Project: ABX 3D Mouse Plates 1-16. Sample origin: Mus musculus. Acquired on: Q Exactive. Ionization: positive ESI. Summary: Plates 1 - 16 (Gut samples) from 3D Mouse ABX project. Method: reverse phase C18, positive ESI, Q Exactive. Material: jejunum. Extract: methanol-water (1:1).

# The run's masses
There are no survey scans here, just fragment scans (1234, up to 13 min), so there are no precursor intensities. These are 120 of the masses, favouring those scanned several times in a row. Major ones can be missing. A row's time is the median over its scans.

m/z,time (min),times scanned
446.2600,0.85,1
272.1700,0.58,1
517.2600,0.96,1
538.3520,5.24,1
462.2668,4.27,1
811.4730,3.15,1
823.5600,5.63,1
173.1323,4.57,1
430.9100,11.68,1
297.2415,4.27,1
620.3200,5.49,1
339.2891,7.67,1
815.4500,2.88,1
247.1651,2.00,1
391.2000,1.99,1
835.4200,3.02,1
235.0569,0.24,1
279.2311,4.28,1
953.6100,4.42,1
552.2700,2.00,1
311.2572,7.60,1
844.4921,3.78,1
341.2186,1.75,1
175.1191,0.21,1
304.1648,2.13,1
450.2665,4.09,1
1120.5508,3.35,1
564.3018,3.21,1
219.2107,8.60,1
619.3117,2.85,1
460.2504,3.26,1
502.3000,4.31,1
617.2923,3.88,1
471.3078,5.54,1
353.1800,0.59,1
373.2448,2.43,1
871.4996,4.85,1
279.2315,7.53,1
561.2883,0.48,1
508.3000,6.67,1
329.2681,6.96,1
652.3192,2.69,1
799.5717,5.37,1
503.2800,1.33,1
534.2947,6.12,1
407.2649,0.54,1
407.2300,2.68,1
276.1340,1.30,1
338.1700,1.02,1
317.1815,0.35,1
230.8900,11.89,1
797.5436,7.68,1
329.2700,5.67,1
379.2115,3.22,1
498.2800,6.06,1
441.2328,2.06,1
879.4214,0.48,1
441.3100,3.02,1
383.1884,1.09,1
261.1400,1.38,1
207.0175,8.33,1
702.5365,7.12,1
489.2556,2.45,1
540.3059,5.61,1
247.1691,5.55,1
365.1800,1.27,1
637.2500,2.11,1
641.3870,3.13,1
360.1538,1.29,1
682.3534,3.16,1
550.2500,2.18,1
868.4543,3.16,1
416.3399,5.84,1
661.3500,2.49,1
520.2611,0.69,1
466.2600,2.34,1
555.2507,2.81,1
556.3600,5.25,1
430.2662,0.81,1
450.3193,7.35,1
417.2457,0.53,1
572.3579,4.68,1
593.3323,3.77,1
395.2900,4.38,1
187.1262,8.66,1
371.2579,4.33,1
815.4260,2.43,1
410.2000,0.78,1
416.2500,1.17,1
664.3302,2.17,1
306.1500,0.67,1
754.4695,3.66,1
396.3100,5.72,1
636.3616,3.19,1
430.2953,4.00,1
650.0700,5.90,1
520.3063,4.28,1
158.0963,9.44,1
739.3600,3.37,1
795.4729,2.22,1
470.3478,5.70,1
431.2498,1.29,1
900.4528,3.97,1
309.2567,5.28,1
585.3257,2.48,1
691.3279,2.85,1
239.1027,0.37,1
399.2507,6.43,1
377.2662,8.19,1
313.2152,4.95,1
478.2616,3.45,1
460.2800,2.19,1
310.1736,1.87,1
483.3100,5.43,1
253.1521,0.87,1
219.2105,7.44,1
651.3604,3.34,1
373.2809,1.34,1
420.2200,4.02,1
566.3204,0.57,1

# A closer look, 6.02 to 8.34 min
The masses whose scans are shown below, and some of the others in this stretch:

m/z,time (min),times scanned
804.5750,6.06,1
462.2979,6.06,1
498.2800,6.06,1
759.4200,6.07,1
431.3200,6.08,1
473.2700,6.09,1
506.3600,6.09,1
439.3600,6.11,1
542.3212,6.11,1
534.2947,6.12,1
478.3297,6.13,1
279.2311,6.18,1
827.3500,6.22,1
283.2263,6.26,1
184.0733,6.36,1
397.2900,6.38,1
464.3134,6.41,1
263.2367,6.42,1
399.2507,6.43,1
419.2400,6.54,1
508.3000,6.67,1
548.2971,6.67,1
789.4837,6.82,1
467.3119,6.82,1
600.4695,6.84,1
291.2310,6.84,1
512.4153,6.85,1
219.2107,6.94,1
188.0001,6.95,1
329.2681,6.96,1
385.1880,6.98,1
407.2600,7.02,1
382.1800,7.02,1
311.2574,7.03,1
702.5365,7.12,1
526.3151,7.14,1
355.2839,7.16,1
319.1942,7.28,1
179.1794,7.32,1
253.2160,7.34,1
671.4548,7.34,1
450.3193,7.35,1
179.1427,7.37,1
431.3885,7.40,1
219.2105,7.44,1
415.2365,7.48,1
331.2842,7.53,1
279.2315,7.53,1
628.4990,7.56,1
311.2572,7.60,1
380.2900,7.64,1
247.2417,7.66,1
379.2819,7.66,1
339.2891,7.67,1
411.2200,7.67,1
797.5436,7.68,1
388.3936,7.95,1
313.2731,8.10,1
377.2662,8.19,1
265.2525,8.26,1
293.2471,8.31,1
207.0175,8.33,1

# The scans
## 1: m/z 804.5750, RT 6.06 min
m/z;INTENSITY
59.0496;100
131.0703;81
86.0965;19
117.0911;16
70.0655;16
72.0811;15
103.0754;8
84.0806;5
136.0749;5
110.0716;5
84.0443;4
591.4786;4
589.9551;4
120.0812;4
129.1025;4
Fragments with one fitting formula: 131.0703 C6H11O3+, 117.0911 C6H13O2+, 103.0754 C5H11O2+, 86.0965 C5H12N+, 84.0806 C5H10N+, 72.0811 C4H10N+, 70.0655 C4H8N+, 59.0496 C3H7O+. Possible markers: 86.0965 (leucine or isoleucine immonium), 70.0655 (proline immonium). No confident formula. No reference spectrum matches.

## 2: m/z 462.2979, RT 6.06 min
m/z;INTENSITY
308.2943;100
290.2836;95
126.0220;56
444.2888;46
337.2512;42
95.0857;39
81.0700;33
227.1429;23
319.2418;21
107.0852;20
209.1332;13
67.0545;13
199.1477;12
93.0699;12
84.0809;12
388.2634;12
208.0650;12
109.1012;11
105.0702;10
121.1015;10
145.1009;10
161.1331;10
Best ion formula, uncertain: C23H45NO6P+. Confidence 0.69.
Annotated peaks:
m/z 67.0545 C5H7+
m/z 81.0700 C6H9+
m/z 84.0809 C5H10N+
m/z 93.0699 C7H9+
m/z 95.0857 C7H11+
m/z 105.0702 C8H9+
m/z 107.0852 C8H11+
m/z 109.1012 C8H13+
m/z 121.1015 C9H13+
m/z 145.1009 C11H13+
m/z 161.1331 C12H17+
m/z 199.1477 C15H19+
m/z 209.1332 C16H17+
m/z 227.1429 C16H19O+
m/z 290.2836 C20H36N+ loss of C3H9O6P
m/z 308.2943 C20H38NO+ loss of C3H7O5P
m/z 337.2512 C17H38O4P+ loss of C6H7NO2
m/z 444.2888 C23H43NO5P+ loss of H2O

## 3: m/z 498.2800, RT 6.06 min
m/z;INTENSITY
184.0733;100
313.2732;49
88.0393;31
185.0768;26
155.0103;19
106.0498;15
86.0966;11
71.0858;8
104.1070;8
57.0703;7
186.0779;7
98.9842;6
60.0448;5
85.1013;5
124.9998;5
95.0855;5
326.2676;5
Tentatively the lipid LPS 16:0 (C22H44NO9P, [M+H]+). A better scan would help confirm this. Confidence 0.52.
Annotated peaks:
m/z 57.0703 C4H9+
m/z 60.0448 C2H6NO+
m/z 71.0858 C5H11+
m/z 85.1013 C6H13+
m/z 86.0966 C5H12N+
m/z 88.0393 C3H6NO2+
m/z 95.0855 C7H11+
m/z 98.9842 H4O4P+
m/z 104.1070 C5H14NO+
m/z 106.0498 C3H8NO3+
m/z 124.9998 C2H6O4P+
m/z 155.0103 C3H8O5P+
m/z 184.0733 C5H15NO4P+
m/z 313.2732 C19H37O3+ loss of C3H8NO6P
m/z 326.2676 C19H36NO3+ loss of C3H9O6P

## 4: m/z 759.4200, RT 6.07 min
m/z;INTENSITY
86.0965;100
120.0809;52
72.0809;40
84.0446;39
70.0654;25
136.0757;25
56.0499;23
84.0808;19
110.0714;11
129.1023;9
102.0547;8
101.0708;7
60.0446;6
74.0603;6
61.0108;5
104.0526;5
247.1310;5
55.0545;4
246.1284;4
Fragments with one fitting formula: 136.0757 C8H10NO+, 120.0809 C8H10N+, 110.0714 C5H8N3+, 102.0547 C4H8NO2+, 101.0708 C4H9N2O+, 86.0965 C5H12N+, 84.0808 C5H10N+, 84.0446 C4H6NO+, 74.0603 C3H8NO+, 72.0809 C4H10N+, 70.0654 C4H8N+, 60.0446 C2H6NO+, 56.0499 C3H6N+. Possible markers: 136.0757 (tyrosine immonium), 120.0809 (phenylalanine immonium), 86.0965 (leucine or isoleucine immonium). No confident formula. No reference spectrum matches.

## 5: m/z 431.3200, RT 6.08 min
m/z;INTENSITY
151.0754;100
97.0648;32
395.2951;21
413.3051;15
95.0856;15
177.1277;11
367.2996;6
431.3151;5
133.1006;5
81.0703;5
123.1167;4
Fragments with one fitting formula: 133.1006 C10H13+, 97.0648 C6H9O+, 95.0856 C7H11+. No confident formula. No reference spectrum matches.

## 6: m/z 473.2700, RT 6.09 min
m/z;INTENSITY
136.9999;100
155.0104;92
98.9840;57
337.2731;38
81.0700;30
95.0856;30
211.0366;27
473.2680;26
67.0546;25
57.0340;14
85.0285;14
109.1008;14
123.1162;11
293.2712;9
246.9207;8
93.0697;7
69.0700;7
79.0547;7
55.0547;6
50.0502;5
Fragments with one fitting formula: 123.1162 C9H15+, 109.1008 C8H13+, 95.0856 C7H11+, 93.0697 C7H9+, 85.0285 C4H5O2+, 81.0700 C6H9+, 79.0547 C6H7+, 69.0700 C5H9+, 67.0546 C5H7+, 57.0340 C3H5O+, 55.0547 C4H7+. No confident formula. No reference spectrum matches.

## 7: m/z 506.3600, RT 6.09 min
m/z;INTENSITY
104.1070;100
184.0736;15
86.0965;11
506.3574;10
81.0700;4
Probably LPC O-18:2, C26H52NO6P, as [M+H]+. Confidence 0.76.
Annotated peaks:
m/z 81.0700 C6H9+
m/z 86.0965 C5H12N+
m/z 104.1070 C5H14NO+
m/z 184.0736 C5H15NO4P+
m/z 506.3574 C26H53NO6P+ (precursor)

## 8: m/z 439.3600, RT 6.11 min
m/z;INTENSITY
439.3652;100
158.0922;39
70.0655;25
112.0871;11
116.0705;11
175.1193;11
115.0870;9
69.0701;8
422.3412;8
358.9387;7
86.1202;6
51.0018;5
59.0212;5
Fragments with one fitting formula: 158.0922 C6H12N3O2+, 116.0705 C5H10NO2+, 115.0870 C5H11N2O+, 70.0655 C4H8N+, 69.0701 C5H9+. Possible markers: 70.0655 (proline immonium). No confident formula. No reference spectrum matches.

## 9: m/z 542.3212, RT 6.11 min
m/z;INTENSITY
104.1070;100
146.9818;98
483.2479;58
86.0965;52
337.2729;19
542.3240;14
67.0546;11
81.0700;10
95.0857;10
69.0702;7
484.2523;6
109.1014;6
C26H50NNaO7P+; most likely C26H50NO7P as [M+Na]+. No structure assigned. Confidence 0.94.
Annotated peaks:
m/z 67.0546 C5H7+
m/z 69.0702 C5H9+
m/z 81.0700 C6H9+
m/z 86.0965 C5H12N+
m/z 95.0857 C7H11+
m/z 104.1070 C5H14NO+
m/z 109.1014 C8H13+
m/z 146.9818 C2H5NaO4P+
m/z 483.2479 C23H41NaO7P+ loss of C3H9N
m/z 542.3240 C26H50NNaO7P+ (precursor)

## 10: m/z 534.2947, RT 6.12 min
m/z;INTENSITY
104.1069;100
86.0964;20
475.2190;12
Probably LPC 16:0, C24H50NO7P, as [M+K]+. Confidence 0.81.
Annotated peaks:
m/z 86.0964 C5H12N+
m/z 104.1069 C5H14NO+

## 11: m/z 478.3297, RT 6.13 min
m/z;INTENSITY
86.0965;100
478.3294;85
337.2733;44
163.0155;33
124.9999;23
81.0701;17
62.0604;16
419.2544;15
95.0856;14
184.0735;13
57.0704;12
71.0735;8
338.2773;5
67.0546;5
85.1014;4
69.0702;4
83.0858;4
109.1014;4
Probably LPC 16:0, C24H50NO7P, as [M+H-H2O]+. Confidence 0.80.
Annotated peaks:
m/z 57.0704 C4H9+
m/z 62.0604 C2H8NO+
m/z 67.0546 C5H7+
m/z 69.0702 C5H9+
m/z 81.0701 C6H9+
m/z 83.0858 C6H11+
m/z 85.1014 C6H13+
m/z 86.0965 C5H12N+
m/z 95.0856 C7H11+
m/z 109.1014 C8H13+
m/z 124.9999 C2H6O4P+
m/z 163.0155 C5H8O4P+
m/z 184.0735 C5H15NO4P+
m/z 337.2733 C21H37O3+
m/z 419.2544 C21H40O6P+ loss of C3H9N
m/z 478.3294 C24H49NO6P+ (precursor)

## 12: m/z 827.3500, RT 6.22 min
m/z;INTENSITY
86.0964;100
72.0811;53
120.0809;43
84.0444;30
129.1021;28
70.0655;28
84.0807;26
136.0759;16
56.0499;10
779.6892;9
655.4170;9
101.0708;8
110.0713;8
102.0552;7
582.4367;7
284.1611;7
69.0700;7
Fragments with one fitting formula: 136.0759 C8H10NO+, 120.0809 C8H10N+, 110.0713 C5H8N3+, 102.0552 C4H8NO2+, 101.0708 C4H9N2O+, 86.0964 C5H12N+, 84.0807 C5H10N+, 84.0444 C4H6NO+, 72.0811 C4H10N+, 70.0655 C4H8N+, 69.0700 C5H9+, 56.0499 C3H6N+. Possible markers: 136.0759 (tyrosine immonium), 120.0809 (phenylalanine immonium), 86.0964 (leucine or isoleucine immonium). No confident formula. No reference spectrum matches.

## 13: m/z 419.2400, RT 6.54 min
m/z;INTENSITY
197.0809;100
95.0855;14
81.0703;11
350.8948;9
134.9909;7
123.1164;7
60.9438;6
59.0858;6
Ion formula C24H35O6+; adduct and structure open. Confidence 0.98. Likely class: Prenol lipids.
Annotated peaks:
m/z 59.0858 C4H11+
m/z 81.0703 C6H9+
m/z 95.0855 C7H11+
m/z 123.1164 C9H15+
m/z 197.0809 C10H13O4+

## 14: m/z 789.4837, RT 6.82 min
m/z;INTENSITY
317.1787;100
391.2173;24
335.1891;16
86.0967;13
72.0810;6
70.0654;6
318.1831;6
Fragments with one fitting formula: 86.0967 C5H12N+, 72.0810 C4H10N+, 70.0654 C4H8N+. No confident formula. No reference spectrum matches.

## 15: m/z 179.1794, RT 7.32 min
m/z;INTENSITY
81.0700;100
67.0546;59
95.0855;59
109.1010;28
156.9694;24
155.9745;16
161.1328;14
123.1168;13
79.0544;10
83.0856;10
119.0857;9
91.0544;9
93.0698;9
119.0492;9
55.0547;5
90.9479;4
Ion formula C13H23+; adduct and structure open. Confidence 1.00.
Annotated peaks:
m/z 55.0547 C4H7+ loss of C9H16
m/z 67.0546 C5H7+ loss of C8H16
m/z 79.0544 C6H7+ loss of C7H16
m/z 81.0700 C6H9+ loss of C7H14
m/z 83.0856 C6H11+ loss of C7H12
m/z 93.0698 C7H9+ loss of C6H14
m/z 95.0855 C7H11+ loss of C6H12
m/z 109.1010 C8H13+ loss of C5H10
m/z 123.1168 C9H15+ loss of C4H8

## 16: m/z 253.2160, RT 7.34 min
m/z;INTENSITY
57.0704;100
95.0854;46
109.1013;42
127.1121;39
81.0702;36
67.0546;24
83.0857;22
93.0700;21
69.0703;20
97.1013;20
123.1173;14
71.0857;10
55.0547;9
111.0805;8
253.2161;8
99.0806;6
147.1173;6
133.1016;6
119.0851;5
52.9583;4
Ion formula C16H29O2+; adduct and structure open. Confidence 1.00.
Annotated peaks:
m/z 55.0547 C4H7+ loss of C12H22O2
m/z 57.0704 C4H9+ loss of C12H20O2
m/z 67.0546 C5H7+ loss of C11H22O2
m/z 69.0703 C5H9+ loss of C11H20O2
m/z 71.0857 C5H11+ loss of C11H18O2
m/z 81.0702 C6H9+ loss of C10H20O2
m/z 83.0857 C6H11+ loss of C10H18O2
m/z 93.0700 C7H9+ loss of C9H20O2
m/z 95.0854 C7H11+ loss of C9H18O2
m/z 97.1013 C7H13+ loss of C9H16O2
m/z 99.0806 C6H11O+ loss of C10H18O
m/z 109.1013 C8H13+ loss of C8H16O2
m/z 111.0805 C7H11O+ loss of C9H18O
m/z 119.0851 C9H11+
m/z 123.1173 C9H15+ loss of C7H14O2
m/z 127.1121 C8H15O+ loss of C8H14O
m/z 133.1016 C10H13+
m/z 253.2161 C16H29O2+ (precursor)

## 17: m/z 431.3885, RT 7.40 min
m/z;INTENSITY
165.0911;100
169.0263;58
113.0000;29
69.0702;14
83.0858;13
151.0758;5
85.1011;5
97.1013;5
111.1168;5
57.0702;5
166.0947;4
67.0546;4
Ion formula C29H51O2+; adduct and structure open. Confidence 1.00.
Annotated peaks:
m/z 57.0702 C4H9+
m/z 67.0546 C5H7+
m/z 69.0702 C5H9+
m/z 83.0858 C6H11+
m/z 85.1011 C6H13+
m/z 97.1013 C7H13+
m/z 111.1168 C8H15+
m/z 151.0758 C9H11O2+
m/z 165.0911 C10H13O2+
Structure candidates for C29H50O2 [M+H]+, most likely first:
alpha-Tocopherol, Cc1c(C)c2c(c(C)c1O)CCC(C)(CCCC(C)CCCC(C)CCCC(C)C)O2 0.08
CCc1c(O)cc(C)c2c1CCC(C)(CCCC(C)CCCC(C)CCCC(C)C)O2 0.04
CC1=C(C)C(=O)C(CCC(C)(C)CCCC(C)CCCC(C)CCCC(C)C)=CC1=O (in silico) 0.03
none of these 0.85

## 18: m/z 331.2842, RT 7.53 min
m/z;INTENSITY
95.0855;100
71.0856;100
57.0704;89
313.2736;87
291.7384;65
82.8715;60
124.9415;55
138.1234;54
Probably MG 16:0, C19H38O4, as [M+H]+. Confidence 0.72.
Annotated peaks:
m/z 57.0704 C4H9+
m/z 71.0856 C5H11+
m/z 95.0855 C7H11+
m/z 313.2736 C19H37O3+ loss of H2O

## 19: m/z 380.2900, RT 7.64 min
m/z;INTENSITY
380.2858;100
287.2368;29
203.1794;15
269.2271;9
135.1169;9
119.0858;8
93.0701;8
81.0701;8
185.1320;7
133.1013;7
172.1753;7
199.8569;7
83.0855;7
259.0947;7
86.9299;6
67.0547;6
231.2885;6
Fragments with one fitting formula: 135.1169 C10H15+, 133.1013 C10H13+, 119.0858 C9H11+, 93.0701 C7H9+, 83.0855 C6H11+, 81.0701 C6H9+, 67.0547 C5H7+. No confident formula. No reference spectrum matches.

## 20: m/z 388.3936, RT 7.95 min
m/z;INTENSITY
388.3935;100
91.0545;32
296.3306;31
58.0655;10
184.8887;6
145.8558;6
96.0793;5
[M]+ of C27H50N: N-Benzyldimethylstearyl ammonium, CCCCCCCCCCCCCCCCCC[N+](C)(C)Cc1ccccc1, or an isomer much like it. Confidence 0.95.
Annotated peaks:
m/z 58.0655 C3H8N+
m/z 91.0545 C7H7+
m/z 296.3306 C20H42N+ loss of C7H8
m/z 388.3935 C27H50N+ (precursor)

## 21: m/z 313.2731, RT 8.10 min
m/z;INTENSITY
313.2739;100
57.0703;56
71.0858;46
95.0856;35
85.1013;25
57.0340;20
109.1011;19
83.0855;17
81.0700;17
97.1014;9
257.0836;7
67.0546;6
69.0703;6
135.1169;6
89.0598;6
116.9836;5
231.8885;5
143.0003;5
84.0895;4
Ion formula C19H37O3+; adduct and structure open. Confidence 1.00.
Annotated peaks:
m/z 57.0340 C3H5O+
m/z 57.0703 C4H9+
m/z 67.0546 C5H7+
m/z 69.0703 C5H9+
m/z 71.0858 C5H11+
m/z 81.0700 C6H9+
m/z 83.0855 C6H11+
m/z 85.1013 C6H13+
m/z 95.0856 C7H11+
m/z 97.1014 C7H13+
m/z 109.1011 C8H13+
m/z 135.1169 C10H15+
m/z 313.2739 C19H37O3+ (precursor)

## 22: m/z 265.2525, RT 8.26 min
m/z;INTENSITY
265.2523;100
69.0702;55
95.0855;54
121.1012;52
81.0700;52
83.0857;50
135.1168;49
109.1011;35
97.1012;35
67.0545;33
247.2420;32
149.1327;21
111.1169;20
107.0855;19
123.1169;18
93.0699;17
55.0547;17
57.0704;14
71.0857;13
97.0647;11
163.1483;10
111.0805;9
Lipid FA 18:1 (C18H34O2, [M+H-H2O]+), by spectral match.
Annotated peaks:
m/z 55.0547 C4H7+
m/z 57.0704 C4H9+
m/z 67.0545 C5H7+ loss of C13H26O
m/z 69.0702 C5H9+ loss of C13H24O
m/z 71.0857 C5H11+ loss of C13H22O
m/z 81.0700 C6H9+ loss of C12H24O
m/z 83.0857 C6H11+ loss of C12H22O
m/z 93.0699 C7H9+ loss of C11H24O
m/z 95.0855 C7H11+ loss of C11H22O
m/z 97.0647 C6H9O+ loss of C12H24
m/z 97.1012 C7H13+ loss of C11H20O
m/z 107.0855 C8H11+ loss of C10H22O
m/z 109.1011 C8H13+ loss of C10H20O
m/z 111.0805 C7H11O+ loss of C11H22
m/z 111.1169 C8H15+ loss of C10H18O
m/z 121.1012 C9H13+ loss of C9H20O
m/z 123.1169 C9H15+ loss of C9H18O
m/z 135.1168 C10H15+ loss of C8H18O
m/z 149.1327 C11H17+ loss of C7H16O
m/z 163.1483 C12H19+ loss of C6H14O
m/z 247.2420 C18H31+ loss of H2O
m/z 265.2523 C18H33O+ (precursor)

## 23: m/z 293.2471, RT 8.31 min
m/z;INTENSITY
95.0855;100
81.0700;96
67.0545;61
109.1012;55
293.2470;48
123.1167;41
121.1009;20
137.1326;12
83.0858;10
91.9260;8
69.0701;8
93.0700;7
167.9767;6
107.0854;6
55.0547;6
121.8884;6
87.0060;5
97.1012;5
Ion formula C19H33O2+; adduct and structure open. Confidence 1.00.
Annotated peaks:
m/z 55.0547 C4H7+
m/z 67.0545 C5H7+
m/z 69.0701 C5H9+
m/z 81.0700 C6H9+
m/z 83.0858 C6H11+
m/z 93.0700 C7H9+
m/z 95.0855 C7H11+ loss of C12H22O2
m/z 97.1012 C7H13+ loss of C12H20O2
m/z 107.0854 C8H11+ loss of C11H22O2
m/z 109.1012 C8H13+ loss of C11H20O2
m/z 121.1009 C9H13+ loss of C10H20O2
m/z 123.1167 C9H15+ loss of C10H18O2
m/z 137.1326 C10H17+ loss of C9H16O2
m/z 293.2470 C19H33O2+ (precursor)

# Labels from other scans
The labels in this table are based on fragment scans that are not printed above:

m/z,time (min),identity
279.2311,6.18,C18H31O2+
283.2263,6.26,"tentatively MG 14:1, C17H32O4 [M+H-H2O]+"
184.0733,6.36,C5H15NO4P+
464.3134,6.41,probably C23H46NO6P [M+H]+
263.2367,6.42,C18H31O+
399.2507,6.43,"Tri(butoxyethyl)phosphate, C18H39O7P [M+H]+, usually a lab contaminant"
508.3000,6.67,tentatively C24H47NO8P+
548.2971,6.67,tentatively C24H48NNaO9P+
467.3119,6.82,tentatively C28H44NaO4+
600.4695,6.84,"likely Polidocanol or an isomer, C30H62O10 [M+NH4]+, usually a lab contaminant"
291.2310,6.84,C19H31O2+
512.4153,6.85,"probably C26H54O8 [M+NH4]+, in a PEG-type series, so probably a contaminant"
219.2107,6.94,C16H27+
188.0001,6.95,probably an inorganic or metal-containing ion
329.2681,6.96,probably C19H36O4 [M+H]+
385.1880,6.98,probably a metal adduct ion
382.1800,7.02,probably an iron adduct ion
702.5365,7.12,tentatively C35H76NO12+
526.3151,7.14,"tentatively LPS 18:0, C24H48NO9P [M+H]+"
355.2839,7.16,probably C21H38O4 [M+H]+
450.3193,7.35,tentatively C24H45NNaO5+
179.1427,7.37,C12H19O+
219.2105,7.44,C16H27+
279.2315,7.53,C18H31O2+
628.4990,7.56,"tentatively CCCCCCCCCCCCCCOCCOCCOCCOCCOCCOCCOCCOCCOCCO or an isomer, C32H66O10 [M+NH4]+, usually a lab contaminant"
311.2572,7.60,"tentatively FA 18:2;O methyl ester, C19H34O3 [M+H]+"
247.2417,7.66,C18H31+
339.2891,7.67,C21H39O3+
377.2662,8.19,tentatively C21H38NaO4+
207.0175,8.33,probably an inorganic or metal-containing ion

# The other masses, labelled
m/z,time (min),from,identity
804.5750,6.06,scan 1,unknown
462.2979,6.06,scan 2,tentatively C23H45NO6P+
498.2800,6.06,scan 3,"tentatively LPS 16:0, C22H44NO9P [M+H]+"
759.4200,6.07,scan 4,unknown
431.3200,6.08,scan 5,unknown
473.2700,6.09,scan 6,unknown
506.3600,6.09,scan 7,"likely LPC O-18:2, C26H52NO6P [M+H]+"
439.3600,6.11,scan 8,unknown
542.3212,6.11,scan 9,probably C26H50NO7P [M+Na]+
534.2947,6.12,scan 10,"likely LPC 16:0, C24H50NO7P [M+K]+"
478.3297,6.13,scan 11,"likely LPC 16:0, C24H50NO7P [M+H-H2O]+"
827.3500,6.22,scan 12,unknown
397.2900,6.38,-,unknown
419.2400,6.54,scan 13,C24H35O6+
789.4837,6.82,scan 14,unknown
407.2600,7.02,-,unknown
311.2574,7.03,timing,probably [M+H-H2O]+ of the molecule that gives 329.2681 (C19H36O4)
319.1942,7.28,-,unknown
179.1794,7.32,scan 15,C13H23+
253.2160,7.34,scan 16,C16H29O2+
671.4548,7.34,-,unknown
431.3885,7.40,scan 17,C29H51O2+
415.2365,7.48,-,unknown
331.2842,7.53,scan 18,"likely MG 16:0, C19H38O4 [M+H]+"
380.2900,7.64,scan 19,unknown
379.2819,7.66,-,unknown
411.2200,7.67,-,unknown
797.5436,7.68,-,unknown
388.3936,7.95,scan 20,"N-Benzyldimethylstearyl ammonium or an isomer, C27H50N [M]+, usually a lab contaminant"
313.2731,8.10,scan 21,C19H37O3+
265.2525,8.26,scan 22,"putatively FA 18:1, C18H34O2 [M+H-H2O]+"
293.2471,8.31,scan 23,C19H33O2+

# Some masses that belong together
- At 6.96 min, 2 masses probably come from one molecule, C19H36O4: 329.2681 [M+H]+ and 311.2574 [M+H-H2O]+.